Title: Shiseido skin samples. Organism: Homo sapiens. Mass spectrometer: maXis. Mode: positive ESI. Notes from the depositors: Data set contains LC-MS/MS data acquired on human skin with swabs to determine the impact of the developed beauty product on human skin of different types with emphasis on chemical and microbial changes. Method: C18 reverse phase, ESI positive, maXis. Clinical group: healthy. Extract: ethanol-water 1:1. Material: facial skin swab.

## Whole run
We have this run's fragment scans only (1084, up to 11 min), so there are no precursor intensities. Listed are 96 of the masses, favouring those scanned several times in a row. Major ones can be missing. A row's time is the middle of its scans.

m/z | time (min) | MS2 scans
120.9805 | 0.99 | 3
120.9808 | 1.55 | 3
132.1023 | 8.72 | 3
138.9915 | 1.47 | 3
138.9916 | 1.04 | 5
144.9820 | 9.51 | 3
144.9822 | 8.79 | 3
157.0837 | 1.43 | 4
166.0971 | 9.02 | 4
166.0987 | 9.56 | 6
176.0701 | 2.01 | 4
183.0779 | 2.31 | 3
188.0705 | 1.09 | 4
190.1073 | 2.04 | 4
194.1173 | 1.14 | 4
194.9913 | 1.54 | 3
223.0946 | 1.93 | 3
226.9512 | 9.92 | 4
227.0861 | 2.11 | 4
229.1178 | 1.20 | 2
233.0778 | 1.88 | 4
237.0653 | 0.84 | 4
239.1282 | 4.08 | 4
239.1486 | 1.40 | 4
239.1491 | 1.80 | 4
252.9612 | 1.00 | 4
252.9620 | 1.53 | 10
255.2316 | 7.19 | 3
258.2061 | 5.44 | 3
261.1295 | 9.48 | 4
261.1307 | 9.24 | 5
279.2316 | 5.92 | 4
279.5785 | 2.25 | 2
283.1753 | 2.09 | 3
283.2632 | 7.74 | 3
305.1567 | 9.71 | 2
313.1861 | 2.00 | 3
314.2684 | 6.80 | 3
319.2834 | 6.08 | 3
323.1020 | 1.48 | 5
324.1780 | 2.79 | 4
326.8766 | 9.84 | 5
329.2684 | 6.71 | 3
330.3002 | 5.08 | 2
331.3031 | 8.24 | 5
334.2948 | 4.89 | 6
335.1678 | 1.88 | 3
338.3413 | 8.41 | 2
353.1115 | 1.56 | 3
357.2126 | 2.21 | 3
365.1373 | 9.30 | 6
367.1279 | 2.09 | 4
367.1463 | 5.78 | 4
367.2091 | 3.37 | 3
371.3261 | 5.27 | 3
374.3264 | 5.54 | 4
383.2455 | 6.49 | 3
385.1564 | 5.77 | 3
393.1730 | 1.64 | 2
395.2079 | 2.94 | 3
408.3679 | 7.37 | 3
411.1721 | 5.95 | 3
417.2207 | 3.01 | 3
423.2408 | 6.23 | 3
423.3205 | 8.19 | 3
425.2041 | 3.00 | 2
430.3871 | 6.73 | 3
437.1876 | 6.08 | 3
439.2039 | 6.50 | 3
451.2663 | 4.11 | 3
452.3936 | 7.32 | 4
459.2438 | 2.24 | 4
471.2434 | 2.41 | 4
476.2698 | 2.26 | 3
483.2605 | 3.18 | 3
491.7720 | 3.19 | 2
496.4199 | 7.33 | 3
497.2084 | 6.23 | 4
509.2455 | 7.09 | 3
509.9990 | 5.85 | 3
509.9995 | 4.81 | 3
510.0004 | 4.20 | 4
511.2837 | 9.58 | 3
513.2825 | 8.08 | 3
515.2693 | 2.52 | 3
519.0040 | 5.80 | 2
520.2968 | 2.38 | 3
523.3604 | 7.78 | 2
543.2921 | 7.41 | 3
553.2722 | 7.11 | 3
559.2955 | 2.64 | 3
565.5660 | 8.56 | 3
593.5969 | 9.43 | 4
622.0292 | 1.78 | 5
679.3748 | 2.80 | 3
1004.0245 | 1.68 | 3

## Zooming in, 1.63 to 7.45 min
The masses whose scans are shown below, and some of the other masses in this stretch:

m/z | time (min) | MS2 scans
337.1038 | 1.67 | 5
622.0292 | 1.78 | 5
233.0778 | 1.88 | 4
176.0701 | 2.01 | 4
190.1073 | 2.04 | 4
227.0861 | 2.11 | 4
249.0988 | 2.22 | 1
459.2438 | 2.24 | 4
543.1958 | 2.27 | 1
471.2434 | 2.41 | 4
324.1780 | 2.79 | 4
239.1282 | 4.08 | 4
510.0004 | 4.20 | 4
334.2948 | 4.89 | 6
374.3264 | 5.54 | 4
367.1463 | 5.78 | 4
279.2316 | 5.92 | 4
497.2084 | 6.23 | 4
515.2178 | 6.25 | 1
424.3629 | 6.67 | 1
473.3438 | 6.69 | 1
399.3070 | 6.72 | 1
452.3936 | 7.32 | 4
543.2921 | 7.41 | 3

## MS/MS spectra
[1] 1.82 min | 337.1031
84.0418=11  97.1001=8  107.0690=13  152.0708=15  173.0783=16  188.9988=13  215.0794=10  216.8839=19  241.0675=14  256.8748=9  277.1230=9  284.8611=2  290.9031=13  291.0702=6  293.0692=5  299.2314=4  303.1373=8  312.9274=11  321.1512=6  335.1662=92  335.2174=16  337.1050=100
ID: By mass alone: 107.0690 C4H11O3+, 97.1001 C7H13+.

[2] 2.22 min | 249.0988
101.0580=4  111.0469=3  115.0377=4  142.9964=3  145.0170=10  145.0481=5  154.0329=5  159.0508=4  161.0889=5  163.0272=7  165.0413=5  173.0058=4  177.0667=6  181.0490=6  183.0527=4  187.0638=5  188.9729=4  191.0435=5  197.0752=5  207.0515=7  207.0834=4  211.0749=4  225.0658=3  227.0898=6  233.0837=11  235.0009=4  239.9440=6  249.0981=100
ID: Mass differences fit C3H6 to 207.0515.

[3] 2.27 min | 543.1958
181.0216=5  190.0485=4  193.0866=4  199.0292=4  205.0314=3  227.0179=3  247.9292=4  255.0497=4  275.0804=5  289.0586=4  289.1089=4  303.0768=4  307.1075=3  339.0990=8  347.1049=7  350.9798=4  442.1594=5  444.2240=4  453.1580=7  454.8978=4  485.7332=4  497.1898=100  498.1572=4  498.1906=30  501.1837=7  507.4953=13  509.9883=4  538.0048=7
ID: Candidate ion formulas, none certain: C27H31N2O10+ 0.12. Mass differences fit CH2O2 to 497.1898.

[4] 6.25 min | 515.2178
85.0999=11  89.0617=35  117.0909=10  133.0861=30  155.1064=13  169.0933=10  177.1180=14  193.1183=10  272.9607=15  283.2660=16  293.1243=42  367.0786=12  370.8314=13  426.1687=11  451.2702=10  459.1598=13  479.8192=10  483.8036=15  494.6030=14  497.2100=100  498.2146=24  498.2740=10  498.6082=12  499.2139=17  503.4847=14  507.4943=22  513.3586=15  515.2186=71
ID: Mass differences fit H2O to 497.2100. By mass alone: 85.0999 C6H13+.

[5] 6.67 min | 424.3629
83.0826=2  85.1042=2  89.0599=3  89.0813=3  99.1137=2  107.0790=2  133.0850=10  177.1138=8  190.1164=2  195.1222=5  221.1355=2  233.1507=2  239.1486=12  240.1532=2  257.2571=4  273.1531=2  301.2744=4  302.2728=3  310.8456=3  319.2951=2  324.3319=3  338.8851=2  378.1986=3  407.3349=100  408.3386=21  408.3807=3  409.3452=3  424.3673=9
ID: Likely Laureth-5, CCCCCCCCCCCCOCCOCCOCCOCCOCCO or a close isomer (C22H46O6, [M+NH4]+). Estimated probability 0.79.
Peaks: 424.3673 = C22H50NO6+ (precursor); 407.3349 = C22H47O6+; 239.1486 = C10H23O6+; 195.1222 = C8H19O5+

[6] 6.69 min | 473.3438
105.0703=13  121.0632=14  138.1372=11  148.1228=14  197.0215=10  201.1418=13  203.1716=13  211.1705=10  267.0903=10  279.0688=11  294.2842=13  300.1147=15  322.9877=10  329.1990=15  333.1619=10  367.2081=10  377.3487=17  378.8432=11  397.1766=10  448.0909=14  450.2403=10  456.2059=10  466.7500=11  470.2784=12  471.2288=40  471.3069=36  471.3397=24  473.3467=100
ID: Ion formula C24H50NaO7+; adduct and structure open. Another ion of the same compound would help confirm this. Much of the strong signal is not assigned to this ion.

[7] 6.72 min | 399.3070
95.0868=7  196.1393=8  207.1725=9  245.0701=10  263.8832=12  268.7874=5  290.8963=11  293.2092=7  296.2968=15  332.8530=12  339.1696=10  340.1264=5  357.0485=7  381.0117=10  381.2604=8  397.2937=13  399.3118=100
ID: Best ion formula, uncertain: C21H44NaO5+. Another ion of the same compound would help confirm this.

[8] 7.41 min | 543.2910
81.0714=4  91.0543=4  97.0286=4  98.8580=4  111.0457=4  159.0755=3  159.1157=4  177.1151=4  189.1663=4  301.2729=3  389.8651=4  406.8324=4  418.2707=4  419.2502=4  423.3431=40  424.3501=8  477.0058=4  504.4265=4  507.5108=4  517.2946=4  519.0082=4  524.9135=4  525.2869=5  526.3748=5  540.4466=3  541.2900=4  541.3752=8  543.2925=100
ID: By mass alone: 111.0457 C6H7O2+, 81.0714 C6H9+.

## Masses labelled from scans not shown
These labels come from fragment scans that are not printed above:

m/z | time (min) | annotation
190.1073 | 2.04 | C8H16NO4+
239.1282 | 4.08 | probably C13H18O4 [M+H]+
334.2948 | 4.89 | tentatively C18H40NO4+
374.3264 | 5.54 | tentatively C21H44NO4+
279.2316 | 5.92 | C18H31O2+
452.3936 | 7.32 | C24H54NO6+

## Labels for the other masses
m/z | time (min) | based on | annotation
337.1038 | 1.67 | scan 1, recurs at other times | unassigned (perhaps background, or a peak's tail)
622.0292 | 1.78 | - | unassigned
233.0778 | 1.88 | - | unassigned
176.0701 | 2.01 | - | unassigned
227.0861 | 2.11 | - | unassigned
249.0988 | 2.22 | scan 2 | unassigned
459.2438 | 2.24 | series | likely an ethoxylated polymer, in a series 44.026 Da apart in neutral mass
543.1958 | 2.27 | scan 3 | unassigned
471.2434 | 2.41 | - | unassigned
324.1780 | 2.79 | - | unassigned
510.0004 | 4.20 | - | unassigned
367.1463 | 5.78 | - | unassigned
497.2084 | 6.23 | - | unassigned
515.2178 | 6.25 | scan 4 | unassigned
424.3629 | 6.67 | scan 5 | likely Laureth-5 or an isomer, C22H46O6 [M+NH4]+, usually a lab contaminant
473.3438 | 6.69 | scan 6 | probably C24H50NaO7+ (the spectrum may be mixed)
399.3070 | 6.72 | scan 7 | tentatively C21H44NaO5+
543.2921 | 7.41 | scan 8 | unassigned